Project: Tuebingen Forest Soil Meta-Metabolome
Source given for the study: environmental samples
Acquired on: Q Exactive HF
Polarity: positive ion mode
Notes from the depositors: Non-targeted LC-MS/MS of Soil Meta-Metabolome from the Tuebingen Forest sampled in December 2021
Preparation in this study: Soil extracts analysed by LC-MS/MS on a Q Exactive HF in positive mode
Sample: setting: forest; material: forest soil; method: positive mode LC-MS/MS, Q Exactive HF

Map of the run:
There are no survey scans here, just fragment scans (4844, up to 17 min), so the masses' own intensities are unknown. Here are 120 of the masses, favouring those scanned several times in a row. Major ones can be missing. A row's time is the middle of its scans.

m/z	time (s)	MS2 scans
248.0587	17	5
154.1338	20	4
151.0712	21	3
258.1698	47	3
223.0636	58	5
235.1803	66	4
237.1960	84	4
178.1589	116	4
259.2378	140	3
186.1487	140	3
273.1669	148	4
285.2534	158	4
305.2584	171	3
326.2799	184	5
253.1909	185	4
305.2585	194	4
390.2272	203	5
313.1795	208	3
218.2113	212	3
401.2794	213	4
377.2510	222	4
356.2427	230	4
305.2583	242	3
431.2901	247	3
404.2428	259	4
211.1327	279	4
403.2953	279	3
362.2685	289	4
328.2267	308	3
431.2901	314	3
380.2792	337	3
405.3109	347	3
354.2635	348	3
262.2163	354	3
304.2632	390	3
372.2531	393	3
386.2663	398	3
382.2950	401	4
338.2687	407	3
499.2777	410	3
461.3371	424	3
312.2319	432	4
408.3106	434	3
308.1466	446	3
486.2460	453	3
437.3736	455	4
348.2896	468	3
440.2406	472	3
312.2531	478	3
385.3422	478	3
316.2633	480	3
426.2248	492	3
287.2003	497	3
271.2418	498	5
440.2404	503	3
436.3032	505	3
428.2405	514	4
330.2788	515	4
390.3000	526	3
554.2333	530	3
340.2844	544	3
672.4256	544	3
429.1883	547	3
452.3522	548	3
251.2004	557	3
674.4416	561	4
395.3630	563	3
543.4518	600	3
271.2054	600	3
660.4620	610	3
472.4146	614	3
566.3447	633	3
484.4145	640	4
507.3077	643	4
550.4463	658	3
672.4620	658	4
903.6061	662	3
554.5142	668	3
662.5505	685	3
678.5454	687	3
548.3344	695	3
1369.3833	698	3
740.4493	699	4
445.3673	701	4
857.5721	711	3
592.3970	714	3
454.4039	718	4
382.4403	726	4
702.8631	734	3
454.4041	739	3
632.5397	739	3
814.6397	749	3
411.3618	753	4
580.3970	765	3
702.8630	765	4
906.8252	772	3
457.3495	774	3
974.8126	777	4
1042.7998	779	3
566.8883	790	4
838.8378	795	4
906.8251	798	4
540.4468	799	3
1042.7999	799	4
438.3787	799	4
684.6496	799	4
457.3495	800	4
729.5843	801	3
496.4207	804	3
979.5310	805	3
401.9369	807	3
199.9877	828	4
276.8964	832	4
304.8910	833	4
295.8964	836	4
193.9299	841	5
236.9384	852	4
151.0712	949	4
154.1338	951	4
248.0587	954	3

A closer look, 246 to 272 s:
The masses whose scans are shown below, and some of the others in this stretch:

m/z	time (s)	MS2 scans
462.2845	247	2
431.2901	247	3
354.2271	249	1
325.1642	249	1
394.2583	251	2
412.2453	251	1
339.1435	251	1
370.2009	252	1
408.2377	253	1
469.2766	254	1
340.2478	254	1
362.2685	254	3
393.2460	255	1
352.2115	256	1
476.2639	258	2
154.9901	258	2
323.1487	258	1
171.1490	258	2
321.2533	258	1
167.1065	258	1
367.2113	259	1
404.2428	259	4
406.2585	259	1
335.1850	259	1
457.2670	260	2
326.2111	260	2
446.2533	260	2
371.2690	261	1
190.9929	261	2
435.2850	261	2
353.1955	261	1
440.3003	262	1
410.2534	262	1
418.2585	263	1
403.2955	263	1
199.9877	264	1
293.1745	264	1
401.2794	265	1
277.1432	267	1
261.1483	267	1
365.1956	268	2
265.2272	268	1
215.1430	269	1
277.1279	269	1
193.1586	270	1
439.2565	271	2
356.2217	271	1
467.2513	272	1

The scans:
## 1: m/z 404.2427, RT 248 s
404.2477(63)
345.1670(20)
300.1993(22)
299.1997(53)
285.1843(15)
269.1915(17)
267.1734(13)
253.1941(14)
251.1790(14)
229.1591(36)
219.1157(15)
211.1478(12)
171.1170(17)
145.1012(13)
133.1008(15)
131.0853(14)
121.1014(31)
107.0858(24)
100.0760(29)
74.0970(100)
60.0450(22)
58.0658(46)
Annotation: Small ions: 171.1170 C13H15+, 107.0858 C8H11+, 100.0760 C5H10NO+.

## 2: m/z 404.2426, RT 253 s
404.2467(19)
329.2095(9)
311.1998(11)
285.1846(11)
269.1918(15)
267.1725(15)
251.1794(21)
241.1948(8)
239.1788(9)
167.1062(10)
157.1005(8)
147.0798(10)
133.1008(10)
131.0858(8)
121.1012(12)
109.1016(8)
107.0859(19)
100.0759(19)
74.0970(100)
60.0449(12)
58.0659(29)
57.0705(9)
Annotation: Ion formula probably C23H34NO5+.
Peak assignments:
- 57.0705 C4H9+
- 58.0659 C3H8N+
- 60.0449 C2H6NO+
- 74.0970 C4H12N+
- 100.0759 C5H10NO+
- 107.0859 C8H11+
- 109.1016 C8H13+
- 147.0798 C10H11O+
- 157.1005 C12H13+
- 167.1062 C10H15O2+
- 239.1788 C18H23+
- 241.1948 C18H25+
- 251.1794 C19H23+
- 285.1846 C19H25O2+
- 311.1998 C21H27O2+
- 404.2467 C23H34NO5+ precursor

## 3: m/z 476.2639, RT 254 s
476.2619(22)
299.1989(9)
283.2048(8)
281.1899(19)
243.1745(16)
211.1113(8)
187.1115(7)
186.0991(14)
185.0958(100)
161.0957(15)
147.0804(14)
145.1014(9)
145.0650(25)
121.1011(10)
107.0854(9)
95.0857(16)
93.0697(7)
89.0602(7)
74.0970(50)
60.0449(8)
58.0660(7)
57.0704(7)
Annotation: Small ions: 161.0957 C11H13O+, 107.0854 C8H11+, 95.0857 C7H11+, 93.0697 C7H9+, 89.0602 C4H9O2+, 57.0704 C4H9+.

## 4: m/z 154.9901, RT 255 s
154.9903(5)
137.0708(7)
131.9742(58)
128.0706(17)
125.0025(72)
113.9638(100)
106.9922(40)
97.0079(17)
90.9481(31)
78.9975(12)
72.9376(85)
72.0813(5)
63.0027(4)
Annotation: Probably not a sample metabolite as such: iron adduct ion, FeC4H7N2O+.

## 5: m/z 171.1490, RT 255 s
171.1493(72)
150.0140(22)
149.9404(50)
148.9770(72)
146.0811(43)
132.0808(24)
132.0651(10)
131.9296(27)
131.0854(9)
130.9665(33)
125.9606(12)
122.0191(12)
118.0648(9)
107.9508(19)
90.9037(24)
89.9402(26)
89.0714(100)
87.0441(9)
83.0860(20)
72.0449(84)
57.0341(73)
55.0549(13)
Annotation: C9H19N2O+; most likely C9H18N2O as [M+H]+. No structure assigned. Much of the strong signal is not assigned to this ion.

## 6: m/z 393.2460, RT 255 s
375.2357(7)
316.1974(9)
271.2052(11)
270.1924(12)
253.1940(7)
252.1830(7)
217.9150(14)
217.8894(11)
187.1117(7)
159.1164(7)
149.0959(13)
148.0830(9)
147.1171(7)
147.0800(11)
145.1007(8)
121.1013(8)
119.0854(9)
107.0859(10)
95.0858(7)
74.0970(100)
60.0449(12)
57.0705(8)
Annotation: Composition C22H34NO5+; not identified further. The selected precursor is its M+1 isotope peak.

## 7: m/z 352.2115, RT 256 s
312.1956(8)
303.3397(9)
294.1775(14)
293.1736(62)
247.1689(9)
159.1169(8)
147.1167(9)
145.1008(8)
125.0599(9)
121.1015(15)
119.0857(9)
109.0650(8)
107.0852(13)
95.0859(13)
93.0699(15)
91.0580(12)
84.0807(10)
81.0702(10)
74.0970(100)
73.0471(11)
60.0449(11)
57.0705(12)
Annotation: Composition C19H30NO5+; not identified further.
Peak assignments:
- 57.0705 C4H9+
- 81.0702 C6H9+
- 93.0699 C7H9+
- 95.0859 C7H11+
- 107.0852 C8H11+
- 109.0650 C7H9O+
- 119.0857 C9H11+
- 125.0599 C7H9O2+
- 247.1689 C16H23O2+

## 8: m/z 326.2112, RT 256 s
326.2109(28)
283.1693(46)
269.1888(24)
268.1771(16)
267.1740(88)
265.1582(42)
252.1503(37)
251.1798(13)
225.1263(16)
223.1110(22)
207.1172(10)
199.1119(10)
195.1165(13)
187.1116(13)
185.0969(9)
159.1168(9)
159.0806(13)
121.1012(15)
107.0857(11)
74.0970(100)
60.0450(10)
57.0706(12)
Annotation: Ion formula probably C21H28NO2+.
Peak assignments:
- 57.0706 C4H9+
- 60.0450 C2H6NO+
- 74.0970 C4H12N+
- 107.0857 C8H11+
- 159.0806 C11H11O+
- 185.0969 C13H13O+
- 187.1116 C13H15O+
- 195.1165 C15H15+
- 199.1119 C14H15O+
- 207.1172 C16H15+
- 223.1110 C16H15O+
- 251.1798 C19H23+
- 252.1503 C18H20O+•
- 265.1582 C19H21O+
- 267.1740 C19H23O+
- 283.1693 C19H23O2+
- 326.2109 C21H28NO2+ precursor

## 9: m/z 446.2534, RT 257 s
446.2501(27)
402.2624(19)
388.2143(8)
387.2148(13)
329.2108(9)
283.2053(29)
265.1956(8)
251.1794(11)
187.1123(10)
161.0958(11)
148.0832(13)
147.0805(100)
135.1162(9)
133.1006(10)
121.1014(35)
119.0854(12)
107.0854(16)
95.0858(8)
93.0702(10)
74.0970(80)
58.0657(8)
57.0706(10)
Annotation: Small ions: 161.0958 C11H13O+, 119.0854 C9H11+, 107.0854 C8H11+, 95.0858 C7H11+, 93.0702 C7H9+.

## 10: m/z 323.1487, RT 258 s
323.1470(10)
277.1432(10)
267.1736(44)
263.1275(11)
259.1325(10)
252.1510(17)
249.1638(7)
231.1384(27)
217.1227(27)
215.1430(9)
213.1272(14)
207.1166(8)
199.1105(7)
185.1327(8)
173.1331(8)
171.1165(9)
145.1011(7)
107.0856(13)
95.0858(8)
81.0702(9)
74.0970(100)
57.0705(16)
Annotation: Ion formula probably C17H23O6+. Much of the strong signal is not assigned to this ion.

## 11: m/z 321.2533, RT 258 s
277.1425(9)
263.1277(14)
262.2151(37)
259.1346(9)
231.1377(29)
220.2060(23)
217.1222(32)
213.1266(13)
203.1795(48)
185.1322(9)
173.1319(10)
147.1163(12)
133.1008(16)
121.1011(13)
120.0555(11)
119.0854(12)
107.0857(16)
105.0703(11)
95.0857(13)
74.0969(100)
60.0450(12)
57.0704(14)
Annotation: Ion formula probably C19H33N2O2+.
Peak assignments:
- 57.0704 C4H9+
- 60.0450 C2H6NO+
- 74.0969 C4H12N+
- 95.0857 C7H11+
- 105.0703 C8H9+
- 107.0857 C8H11+
- 119.0854 C9H11+
- 203.1795 C15H23+
- 220.2060 C15H26N+

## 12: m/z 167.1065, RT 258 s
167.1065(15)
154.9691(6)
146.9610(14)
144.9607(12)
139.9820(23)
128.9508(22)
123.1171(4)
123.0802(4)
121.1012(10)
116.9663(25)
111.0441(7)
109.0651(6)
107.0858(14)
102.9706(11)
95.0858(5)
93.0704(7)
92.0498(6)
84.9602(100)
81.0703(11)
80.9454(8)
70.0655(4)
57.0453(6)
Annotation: C10H15O2+; most likely C10H14O2 as [M+H]+. No structure assigned. Much of the strong signal is not assigned to this ion.

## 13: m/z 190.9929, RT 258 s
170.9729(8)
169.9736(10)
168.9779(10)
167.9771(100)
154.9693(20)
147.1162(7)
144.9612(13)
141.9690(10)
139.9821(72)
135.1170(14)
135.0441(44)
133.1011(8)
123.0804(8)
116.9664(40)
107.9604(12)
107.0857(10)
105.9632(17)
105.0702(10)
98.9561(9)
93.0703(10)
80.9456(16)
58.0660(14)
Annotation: Likely inorganic or metal-containing ion.

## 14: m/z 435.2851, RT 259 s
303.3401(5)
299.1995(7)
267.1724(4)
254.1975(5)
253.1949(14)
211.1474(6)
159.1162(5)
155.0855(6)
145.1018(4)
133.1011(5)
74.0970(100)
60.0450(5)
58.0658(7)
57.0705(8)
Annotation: Ion formula probably C24H39N2O5+.
Peak assignments:
- 57.0705 C4H9+
- 58.0658 C3H8N+
- 60.0450 C2H6NO+
- 74.0970 C4H12N+
- 155.0855 C12H11+
- 211.1474 C16H19+
- 253.1949 C19H25+

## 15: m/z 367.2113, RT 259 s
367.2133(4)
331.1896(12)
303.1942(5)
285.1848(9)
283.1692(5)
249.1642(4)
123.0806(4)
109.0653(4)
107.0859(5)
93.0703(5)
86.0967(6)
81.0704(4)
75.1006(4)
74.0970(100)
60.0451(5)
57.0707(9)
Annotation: C20H31O6+; most likely C20H30O6 as [M+H]+. No structure assigned. Much of the strong signal is not assigned to this ion.

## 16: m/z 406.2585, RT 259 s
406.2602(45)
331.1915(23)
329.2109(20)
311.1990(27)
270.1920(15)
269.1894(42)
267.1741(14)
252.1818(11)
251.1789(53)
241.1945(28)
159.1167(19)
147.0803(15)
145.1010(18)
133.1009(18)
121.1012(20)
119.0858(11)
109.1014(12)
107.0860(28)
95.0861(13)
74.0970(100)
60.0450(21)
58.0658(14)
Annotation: Composition C23H36NO5+; not identified further.
Peak assignments:
- 95.0861 C7H11+
- 107.0860 C8H11+
- 109.1014 C8H13+
- 119.0858 C9H11+
- 147.0803 C10H11O+
- 241.1945 C18H25+
- 269.1894 C19H25O+
- 329.2109 C21H29O3+
- 406.2602 C23H36NO5+ precursor

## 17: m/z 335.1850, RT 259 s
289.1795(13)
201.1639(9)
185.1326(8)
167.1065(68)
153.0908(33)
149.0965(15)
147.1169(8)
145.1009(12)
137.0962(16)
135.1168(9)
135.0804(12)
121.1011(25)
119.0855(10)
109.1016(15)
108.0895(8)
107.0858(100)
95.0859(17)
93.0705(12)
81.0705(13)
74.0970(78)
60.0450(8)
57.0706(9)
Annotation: Composition C19H27O5+; not identified further.
Peak assignments:
- 57.0706 C4H9+
- 81.0705 C6H9+
- 93.0705 C7H9+
- 95.0859 C7H11+
- 107.0858 C8H11+
- 109.1016 C8H13+
- 119.0855 C9H11+
- 135.0804 C9H11O+
- 137.0962 C9H13O+
- 149.0965 C10H13O+
- 153.0908 C9H13O2+
- 167.1065 C10H15O2+
- 185.1326 C14H17+
- 201.1639 C15H21+
- 289.1795 C18H25O3+

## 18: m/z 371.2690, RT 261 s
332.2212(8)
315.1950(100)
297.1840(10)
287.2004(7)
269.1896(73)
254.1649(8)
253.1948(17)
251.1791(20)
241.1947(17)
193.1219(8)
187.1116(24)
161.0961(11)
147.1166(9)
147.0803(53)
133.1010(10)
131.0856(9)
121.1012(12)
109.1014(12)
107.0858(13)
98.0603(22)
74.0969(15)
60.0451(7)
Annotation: Ion formula probably C23H35N2O2+. Another ion of the same compound would help confirm this.
Peak assignments:
- 60.0451 C2H6NO+
- 74.0969 C4H12N+
- 98.0603 C5H8NO+
- 107.0858 C8H11+
- 109.1014 C8H13+
- 147.0803 C10H11O+
- 161.0961 C11H13O+
- 187.1116 C13H15O+
- 193.1219 C12H17O2+
- 241.1947 C18H25+
- 251.1791 C19H23+
- 253.1948 C19H25+
- 269.1896 C19H25O+
- 287.2004 C19H27O2+

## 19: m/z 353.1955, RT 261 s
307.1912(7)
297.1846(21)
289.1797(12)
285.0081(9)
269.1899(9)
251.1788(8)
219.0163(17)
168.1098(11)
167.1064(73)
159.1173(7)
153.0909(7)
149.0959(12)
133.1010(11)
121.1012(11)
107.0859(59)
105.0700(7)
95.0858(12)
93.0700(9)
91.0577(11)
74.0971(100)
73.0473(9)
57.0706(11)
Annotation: Ion formula probably C19H29O6+.
Peak assignments:
- 57.0706 C4H9+
- 93.0700 C7H9+
- 95.0858 C7H11+
- 105.0700 C8H9+
- 107.0859 C8H11+
- 149.0959 C10H13O+
- 153.0909 C9H13O2+
- 167.1064 C10H15O2+
- 289.1797 C18H25O3+
- 307.1912 C18H27O4+

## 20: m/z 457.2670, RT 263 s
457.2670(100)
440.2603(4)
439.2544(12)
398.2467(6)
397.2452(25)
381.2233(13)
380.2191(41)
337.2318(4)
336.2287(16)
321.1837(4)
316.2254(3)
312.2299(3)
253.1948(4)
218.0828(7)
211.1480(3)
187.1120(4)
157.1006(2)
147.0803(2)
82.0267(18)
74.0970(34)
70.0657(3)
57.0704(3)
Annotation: Ion formula probably C24H38N2NaO5+. Another ion of the same compound would help confirm this.
Peak assignments:
- 57.0704 C4H9+
- 70.0657 C4H8N+
- 74.0970 C4H12N+
- 82.0267 C2H5NNaO+
- 147.0803 C10H11O+
- 157.1006 C12H13+
- 187.1120 C13H15O+
- 211.1480 C16H19+
- 253.1948 C19H25+
- 312.2299 C19H31NNaO+
- 316.2254 C18H31NNaO2+
- 336.2287 C20H32O4+•
- 380.2191 C22H31NNaO3+
- 397.2452 C22H34N2NaO3+
- 457.2670 C24H38N2NaO5+ precursor

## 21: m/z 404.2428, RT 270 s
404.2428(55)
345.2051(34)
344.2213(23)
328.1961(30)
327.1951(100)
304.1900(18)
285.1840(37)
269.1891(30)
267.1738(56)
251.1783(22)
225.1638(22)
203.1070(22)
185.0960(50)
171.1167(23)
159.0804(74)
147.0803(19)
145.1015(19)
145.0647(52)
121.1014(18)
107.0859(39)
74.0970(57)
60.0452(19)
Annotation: Composition C23H34NO5+; not identified further.
Peak assignments:
- 107.0859 C8H11+
- 145.0647 C10H9O+
- 147.0803 C10H11O+
- 159.0804 C11H11O+
- 171.1167 C13H15+
- 185.0960 C13H13O+
- 203.1070 C13H15O2+
- 225.1638 C17H21+
- 267.1738 C19H23O+
- 269.1891 C19H25O+
- 285.1840 C19H25O2+
- 304.1900 C18H26NO3+
- 327.1951 C21H27O3+
- 344.2213 C21H30NO3+
- 404.2428 C23H34NO5+ precursor

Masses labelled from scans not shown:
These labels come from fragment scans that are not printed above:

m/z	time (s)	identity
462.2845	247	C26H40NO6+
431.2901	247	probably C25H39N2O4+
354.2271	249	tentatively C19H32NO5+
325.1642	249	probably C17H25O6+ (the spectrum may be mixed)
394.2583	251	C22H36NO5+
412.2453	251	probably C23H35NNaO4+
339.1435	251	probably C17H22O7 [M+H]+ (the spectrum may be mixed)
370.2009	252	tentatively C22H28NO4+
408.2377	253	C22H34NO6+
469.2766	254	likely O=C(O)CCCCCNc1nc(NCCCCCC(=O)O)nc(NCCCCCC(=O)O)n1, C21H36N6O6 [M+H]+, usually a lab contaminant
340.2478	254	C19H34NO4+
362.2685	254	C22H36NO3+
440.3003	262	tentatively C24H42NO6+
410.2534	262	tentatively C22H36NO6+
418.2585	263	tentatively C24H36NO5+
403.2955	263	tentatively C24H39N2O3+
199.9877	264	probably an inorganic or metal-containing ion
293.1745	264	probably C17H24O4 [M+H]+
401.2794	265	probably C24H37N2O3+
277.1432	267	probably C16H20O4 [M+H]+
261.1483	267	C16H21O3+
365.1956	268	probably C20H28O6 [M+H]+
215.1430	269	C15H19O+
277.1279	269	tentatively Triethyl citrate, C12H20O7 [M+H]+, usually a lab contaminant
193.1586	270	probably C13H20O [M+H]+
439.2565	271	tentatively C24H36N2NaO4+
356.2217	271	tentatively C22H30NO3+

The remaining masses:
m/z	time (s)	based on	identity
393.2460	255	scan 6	perhaps an isotope peak of C22H34NO5+
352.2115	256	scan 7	C19H30NO5+
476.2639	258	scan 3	no label
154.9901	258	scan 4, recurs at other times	probably an iron adduct ion (perhaps background, or a peak's tail)
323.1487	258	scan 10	tentatively C17H23O6+ (the spectrum may be mixed)
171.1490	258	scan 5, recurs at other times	probably C9H18N2O [M+H]+ (the spectrum may be mixed) (perhaps background, or a peak's tail)
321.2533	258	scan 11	tentatively C19H33N2O2+
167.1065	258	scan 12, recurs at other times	probably C10H14O2 [M+H]+ (the spectrum may be mixed) (perhaps background, or a peak's tail)
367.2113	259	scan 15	probably C20H30O6 [M+H]+ (the spectrum may be mixed)
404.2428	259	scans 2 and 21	tentatively C23H34NO5+
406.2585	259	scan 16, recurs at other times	C23H36NO5+ (perhaps background, or a peak's tail)
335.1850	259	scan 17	C19H27O5+
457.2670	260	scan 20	tentatively C24H38N2NaO5+
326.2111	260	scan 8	tentatively C21H28NO2+
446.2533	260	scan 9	no label
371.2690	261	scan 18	tentatively C23H35N2O2+
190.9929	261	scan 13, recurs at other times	probably an inorganic or metal-containing ion (perhaps background, or a peak's tail)
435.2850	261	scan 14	tentatively C24H39N2O5+
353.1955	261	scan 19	tentatively C19H29O6+
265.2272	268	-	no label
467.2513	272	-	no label